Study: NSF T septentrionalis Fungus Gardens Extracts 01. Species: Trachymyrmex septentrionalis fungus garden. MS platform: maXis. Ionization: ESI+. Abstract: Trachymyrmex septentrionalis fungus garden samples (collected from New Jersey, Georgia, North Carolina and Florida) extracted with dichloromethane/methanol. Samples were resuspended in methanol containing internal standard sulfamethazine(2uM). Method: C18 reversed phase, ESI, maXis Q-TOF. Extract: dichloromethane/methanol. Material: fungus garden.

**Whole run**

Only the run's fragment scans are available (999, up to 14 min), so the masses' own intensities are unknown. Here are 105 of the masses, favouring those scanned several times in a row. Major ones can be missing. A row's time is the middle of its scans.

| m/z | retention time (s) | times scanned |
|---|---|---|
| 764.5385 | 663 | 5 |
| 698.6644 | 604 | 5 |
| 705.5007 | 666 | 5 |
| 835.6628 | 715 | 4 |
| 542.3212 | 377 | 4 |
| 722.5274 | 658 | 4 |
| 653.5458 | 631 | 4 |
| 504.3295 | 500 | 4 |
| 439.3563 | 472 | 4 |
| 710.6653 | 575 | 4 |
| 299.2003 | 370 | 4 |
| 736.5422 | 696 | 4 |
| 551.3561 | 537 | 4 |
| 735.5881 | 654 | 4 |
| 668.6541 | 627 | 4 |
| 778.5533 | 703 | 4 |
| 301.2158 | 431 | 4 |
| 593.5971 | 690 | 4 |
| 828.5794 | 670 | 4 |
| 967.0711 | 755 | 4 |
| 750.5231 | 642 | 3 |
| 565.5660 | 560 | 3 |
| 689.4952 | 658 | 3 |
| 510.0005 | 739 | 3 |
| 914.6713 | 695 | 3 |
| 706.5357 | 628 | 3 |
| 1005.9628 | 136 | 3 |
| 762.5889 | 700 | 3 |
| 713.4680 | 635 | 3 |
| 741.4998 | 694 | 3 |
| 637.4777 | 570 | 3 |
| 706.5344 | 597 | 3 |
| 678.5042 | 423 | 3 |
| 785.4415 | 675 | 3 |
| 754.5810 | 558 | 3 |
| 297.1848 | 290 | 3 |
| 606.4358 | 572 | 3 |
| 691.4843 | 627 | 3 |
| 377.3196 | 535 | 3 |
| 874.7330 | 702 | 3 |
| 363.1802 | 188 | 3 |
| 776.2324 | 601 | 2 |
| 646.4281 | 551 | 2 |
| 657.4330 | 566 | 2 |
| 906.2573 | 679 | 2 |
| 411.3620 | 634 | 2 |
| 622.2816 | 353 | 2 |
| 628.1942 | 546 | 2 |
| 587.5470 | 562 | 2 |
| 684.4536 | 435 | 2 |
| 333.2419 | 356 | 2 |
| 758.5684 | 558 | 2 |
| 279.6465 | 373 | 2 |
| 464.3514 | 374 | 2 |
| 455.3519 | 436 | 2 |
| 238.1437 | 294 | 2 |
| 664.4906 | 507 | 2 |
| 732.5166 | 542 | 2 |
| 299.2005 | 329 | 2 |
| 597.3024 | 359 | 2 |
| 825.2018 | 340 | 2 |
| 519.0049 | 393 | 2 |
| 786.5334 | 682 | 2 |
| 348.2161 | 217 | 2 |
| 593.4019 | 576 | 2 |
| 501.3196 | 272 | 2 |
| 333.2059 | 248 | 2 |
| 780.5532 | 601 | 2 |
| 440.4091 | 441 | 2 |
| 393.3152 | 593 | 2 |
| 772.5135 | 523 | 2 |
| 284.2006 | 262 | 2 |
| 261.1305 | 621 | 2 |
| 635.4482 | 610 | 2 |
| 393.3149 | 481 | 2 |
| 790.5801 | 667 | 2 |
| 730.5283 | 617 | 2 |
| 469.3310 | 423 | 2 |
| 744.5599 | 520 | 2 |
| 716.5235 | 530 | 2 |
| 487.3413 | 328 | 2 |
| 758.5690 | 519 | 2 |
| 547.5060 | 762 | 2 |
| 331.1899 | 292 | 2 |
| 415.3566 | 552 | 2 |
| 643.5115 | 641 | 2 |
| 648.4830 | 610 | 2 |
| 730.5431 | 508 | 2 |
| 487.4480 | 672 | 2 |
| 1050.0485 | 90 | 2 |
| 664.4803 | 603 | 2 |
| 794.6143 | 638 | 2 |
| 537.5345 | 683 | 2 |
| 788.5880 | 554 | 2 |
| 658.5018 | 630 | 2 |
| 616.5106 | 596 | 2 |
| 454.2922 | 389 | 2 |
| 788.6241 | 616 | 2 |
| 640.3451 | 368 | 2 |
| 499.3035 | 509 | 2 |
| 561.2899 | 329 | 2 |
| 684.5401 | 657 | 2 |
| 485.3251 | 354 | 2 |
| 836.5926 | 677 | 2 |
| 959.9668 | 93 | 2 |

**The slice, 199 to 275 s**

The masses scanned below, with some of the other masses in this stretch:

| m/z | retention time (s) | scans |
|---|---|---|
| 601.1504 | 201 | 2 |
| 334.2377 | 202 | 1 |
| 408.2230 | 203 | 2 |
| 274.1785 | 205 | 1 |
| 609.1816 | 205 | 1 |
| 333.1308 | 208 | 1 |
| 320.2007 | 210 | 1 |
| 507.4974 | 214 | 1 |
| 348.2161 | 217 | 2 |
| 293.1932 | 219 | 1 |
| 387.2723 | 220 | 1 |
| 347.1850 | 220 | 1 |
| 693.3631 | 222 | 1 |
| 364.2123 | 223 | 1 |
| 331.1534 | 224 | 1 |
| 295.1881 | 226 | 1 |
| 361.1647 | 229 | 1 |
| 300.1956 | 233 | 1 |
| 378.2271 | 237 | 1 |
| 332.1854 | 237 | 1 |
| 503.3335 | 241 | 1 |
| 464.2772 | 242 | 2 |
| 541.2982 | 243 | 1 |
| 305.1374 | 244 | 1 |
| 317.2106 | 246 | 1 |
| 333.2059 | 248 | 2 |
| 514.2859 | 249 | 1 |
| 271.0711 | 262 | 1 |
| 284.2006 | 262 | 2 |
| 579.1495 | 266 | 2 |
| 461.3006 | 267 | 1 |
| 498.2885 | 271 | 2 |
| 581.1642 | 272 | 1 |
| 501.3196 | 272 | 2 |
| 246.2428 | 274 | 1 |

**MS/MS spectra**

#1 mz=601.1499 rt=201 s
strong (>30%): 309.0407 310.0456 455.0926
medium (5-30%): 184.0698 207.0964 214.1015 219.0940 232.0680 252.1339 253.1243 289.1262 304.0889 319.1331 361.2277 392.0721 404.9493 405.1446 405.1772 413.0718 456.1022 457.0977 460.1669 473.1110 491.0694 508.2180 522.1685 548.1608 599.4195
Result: Tentative composition C27H30NaO14+. A better scan would help confirm this.

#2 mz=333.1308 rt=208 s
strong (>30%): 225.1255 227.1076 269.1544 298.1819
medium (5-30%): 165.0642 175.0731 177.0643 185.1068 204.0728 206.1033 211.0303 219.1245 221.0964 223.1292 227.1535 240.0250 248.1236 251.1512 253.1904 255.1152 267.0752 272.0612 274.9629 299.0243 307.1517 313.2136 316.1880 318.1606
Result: Tentative composition C16H22NaO6+. Another ion of the same compound would help confirm this. Much of the strong signal is not assigned to this ion.

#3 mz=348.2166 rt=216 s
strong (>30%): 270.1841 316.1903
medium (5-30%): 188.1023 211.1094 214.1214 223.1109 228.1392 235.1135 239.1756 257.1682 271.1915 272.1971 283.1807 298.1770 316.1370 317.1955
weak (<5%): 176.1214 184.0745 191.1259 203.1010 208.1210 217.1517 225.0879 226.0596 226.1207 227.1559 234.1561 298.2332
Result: Likely formula C20H29NO4 ([M+H]+, ion C20H30NO4+). Confidence 0.80.
Peak assignments:
- 214.1214 C14H16NO+ (loss of C6H14O3)
- 228.1392 C15H18NO+ (loss of C5H12O3)
- 270.1841 C18H24NO+ (loss of C2H6O3)
- 271.1915 C15H27O4+ (loss of C5H3N)
- 316.1903 C19H26NO3+ (loss of CH4O)

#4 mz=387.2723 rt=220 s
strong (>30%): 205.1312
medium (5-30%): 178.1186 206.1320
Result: Composition C20H36N4NaO2+; not identified further. Confidence 0.98.
Peak assignments:
- 205.1312 C10H18N2NaO+ (loss of C10H18N2O)

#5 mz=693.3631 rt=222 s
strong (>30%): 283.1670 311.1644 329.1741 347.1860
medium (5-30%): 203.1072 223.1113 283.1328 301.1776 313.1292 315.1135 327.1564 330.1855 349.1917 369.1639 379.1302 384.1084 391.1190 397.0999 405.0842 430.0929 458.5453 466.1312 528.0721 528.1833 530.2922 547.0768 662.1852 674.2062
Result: Tentative composition C40H53O10+.

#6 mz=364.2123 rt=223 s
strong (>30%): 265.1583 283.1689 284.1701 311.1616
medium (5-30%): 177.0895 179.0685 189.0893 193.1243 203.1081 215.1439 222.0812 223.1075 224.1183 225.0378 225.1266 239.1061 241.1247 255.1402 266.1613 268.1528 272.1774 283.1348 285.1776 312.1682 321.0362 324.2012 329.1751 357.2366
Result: Likely formula C20H26O5 ([M+NH4]+, ion C20H30NO5+).

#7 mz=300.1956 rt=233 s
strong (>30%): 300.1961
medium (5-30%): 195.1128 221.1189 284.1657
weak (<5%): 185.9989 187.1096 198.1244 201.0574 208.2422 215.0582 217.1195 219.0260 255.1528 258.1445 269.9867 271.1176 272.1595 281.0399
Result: Tentative composition C19H26NO2+.

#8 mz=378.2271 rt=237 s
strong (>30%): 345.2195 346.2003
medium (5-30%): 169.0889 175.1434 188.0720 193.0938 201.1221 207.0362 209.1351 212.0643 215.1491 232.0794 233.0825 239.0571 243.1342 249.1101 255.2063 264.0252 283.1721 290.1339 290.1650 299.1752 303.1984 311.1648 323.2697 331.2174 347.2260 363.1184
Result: Tentative composition C21H32NO5+.

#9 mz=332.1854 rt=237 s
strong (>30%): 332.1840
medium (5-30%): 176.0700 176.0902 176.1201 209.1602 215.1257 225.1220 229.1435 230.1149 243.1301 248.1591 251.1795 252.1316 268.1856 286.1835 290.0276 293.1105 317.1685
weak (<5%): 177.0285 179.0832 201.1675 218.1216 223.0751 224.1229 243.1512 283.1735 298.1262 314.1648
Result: Tentative composition C19H26NO4+.

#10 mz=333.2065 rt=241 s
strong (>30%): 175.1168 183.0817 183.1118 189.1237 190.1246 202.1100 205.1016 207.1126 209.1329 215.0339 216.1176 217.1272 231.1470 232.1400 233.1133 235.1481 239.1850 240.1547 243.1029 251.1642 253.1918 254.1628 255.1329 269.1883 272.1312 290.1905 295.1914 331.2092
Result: Tentative composition C20H29O4+. Much of the strong signal is not assigned to this ion.

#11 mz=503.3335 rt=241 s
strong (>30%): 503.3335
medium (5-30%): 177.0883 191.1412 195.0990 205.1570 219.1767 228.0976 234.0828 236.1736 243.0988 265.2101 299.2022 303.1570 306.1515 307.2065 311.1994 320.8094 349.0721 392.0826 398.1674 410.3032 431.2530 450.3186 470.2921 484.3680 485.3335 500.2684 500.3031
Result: Tentative composition C30H47O6+. A better scan would help confirm this. Much of the strong signal is not assigned to this ion.

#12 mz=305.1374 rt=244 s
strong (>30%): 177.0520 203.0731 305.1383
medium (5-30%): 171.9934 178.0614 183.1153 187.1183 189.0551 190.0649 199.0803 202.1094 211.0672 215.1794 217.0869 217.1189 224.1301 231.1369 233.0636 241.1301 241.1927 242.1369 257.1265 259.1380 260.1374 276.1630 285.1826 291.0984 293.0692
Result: Tentative composition C17H21O5+. Much of the strong signal is not assigned to this ion.

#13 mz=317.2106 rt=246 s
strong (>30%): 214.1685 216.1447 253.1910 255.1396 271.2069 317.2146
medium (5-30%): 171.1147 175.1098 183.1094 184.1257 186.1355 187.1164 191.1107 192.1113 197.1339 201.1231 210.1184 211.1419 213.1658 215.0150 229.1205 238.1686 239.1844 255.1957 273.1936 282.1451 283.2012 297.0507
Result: Tentative composition C20H29O3+.

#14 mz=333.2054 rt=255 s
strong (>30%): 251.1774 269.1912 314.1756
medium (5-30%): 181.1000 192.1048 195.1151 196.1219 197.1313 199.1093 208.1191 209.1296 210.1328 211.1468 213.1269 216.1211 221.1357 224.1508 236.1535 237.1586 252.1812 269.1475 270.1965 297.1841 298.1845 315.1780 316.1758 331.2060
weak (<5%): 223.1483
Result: Likely formula C20H28O4 ([M+H]+, ion C20H29O4+).

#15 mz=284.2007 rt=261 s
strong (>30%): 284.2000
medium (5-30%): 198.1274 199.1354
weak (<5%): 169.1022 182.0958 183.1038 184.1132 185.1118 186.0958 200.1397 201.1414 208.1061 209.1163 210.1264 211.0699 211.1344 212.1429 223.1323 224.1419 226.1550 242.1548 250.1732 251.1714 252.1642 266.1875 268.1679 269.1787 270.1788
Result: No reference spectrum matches. Formula candidates: C19H26NO+, score 0.94. If right, neutral C19H25NO, [M+H]+. Under C19H26NO+: assigned product ions: 242.1548 C16H20NO+, 212.1429 C15H18N+, 198.1274 C14H16N+, 182.0958 C13H12N+. Losses from the precursor: C3H6 to 242.1548.

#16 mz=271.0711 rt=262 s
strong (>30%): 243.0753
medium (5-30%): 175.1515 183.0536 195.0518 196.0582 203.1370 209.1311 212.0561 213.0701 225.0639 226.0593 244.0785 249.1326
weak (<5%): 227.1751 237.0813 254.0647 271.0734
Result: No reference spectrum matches. Formula candidates: C14H11N2O4+, score 0.63. If right, neutral C14H10N2O4, [M+H]+. Losses from the precursor: CO to 243.0753.

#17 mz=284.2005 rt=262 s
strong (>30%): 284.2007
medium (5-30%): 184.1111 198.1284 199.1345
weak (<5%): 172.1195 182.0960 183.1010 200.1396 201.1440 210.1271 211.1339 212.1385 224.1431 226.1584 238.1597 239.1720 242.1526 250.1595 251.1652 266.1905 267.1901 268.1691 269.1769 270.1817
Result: Likely formula C19H25NO ([M+H]+, ion C19H26NO+). Confidence 0.94.
Peak assignments:
- 182.0960 C13H12N+ (loss of C6H14O)
- 184.1111 C13H14N+ (loss of C6H12O)
- 198.1284 C14H16N+ (loss of C5H10O)
- 199.1345 C14H17N+•
- 210.1271 C15H16N+ (loss of C4H10O)
- 224.1431 C16H18N+ (loss of C3H8O)
- 226.1584 C16H20N+ (loss of C3H6O)
- 238.1597 C17H20N+ (loss of C2H6O)
- 242.1526 C16H20NO+ (loss of C3H6)
- 250.1595 C18H20N+
- 266.1905 C19H24N+ (loss of H2O)
- 268.1691 C18H22NO+ (loss of CH4)
- 269.1769 C18H23NO+•
- 284.2007 C19H26NO+ (precursor)

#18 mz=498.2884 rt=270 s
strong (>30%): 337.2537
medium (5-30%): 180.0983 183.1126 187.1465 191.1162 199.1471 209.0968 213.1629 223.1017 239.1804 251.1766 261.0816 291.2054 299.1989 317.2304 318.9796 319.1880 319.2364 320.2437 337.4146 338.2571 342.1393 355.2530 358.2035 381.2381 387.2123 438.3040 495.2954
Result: Tentative composition C26H44NO6S+. Confidence 0.85.
Peak assignments:
- 199.1471 C15H19+
- 209.0968 C15H13O+
- 213.1629 C16H21+
- 223.1017 C12H17NOS+•
- 299.1989 C20H27O2+
- 320.2437 C16H34NO5+ (loss of C10H10OS)
- 337.2537 C24H33O+
- 358.2035 C18H32NO4S+ (loss of C8H12O2)

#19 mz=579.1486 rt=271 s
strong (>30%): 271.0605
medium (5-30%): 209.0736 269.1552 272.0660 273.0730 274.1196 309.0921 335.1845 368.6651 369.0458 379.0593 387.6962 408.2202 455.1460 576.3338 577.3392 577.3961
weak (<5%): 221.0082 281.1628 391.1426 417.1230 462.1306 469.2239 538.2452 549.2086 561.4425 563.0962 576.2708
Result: Composition C30H27O12+; not identified further. Confidence 0.92. Likely class: Flavonoids.
Peak assignments:
- 271.0605 C15H11O5+
- 309.0921 C22H13O2+
- 369.0458 C15H13O11+

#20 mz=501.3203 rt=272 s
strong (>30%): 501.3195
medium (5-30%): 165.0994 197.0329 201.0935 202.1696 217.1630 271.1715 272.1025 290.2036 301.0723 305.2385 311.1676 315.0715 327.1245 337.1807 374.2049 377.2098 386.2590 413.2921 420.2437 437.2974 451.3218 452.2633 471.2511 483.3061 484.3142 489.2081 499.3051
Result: Tentative composition C30H45O6+. A better scan would help confirm this.

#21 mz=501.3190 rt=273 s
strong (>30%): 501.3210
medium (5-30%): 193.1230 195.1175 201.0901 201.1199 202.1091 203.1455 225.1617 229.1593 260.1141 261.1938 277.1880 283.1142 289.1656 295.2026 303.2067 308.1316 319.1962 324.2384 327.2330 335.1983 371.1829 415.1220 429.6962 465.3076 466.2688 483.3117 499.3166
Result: Tentative composition C30H45O6+. A better scan would help confirm this.

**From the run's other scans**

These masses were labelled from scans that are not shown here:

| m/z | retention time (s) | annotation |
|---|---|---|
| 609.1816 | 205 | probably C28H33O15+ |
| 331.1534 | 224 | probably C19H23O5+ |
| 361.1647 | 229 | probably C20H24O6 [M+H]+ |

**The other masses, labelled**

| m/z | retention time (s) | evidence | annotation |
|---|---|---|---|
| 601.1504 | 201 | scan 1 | tentatively C27H30NaO14+ |
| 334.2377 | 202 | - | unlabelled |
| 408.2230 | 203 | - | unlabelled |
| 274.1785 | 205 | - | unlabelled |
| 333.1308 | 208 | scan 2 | tentatively C16H22NaO6+ (the spectrum may be mixed) |
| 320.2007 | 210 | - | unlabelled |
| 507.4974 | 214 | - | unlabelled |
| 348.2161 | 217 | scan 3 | probably C20H29NO4 [M+H]+ |
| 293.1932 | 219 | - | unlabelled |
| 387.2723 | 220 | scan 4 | C20H36N4NaO2+ |
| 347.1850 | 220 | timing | probably [M+H]+ of the molecule that gives 364.2123 (C20H26O5) |
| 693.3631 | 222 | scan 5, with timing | probably [2M+H]+ of the molecule that gives 364.2123 (C20H26O5) |
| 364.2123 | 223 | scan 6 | probably C20H26O5 [M+NH4]+ |
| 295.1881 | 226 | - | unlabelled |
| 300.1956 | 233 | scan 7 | tentatively C19H26NO2+ |
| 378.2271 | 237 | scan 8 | tentatively C21H32NO5+ |
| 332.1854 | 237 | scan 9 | tentatively C19H26NO4+ |
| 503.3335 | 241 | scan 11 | tentatively C30H47O6+ (the spectrum may be mixed) |
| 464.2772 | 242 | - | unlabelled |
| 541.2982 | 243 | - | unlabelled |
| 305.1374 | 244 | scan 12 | tentatively C17H21O5+ (the spectrum may be mixed) |
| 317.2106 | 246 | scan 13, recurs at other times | tentatively C20H29O3+ (perhaps background, or a peak's tail) |
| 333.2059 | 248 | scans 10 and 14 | probably C20H28O4 [M+H]+ |
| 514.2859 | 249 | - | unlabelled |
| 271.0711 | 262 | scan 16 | unlabelled |
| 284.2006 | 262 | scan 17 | probably C19H25NO [M+H]+ |
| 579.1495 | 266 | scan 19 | C30H27O12+ |
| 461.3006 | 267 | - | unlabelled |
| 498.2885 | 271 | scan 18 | tentatively C26H44NO6S+ |
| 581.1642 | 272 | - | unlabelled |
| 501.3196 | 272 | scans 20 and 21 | tentatively C30H45O6+ |
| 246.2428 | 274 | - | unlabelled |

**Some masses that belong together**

- At 223 s, 3 masses probably come from one molecule, C20H26O5: 364.2123 [M+NH4]+, 347.1850 [M+H]+ and 693.3631 [2M+H]+.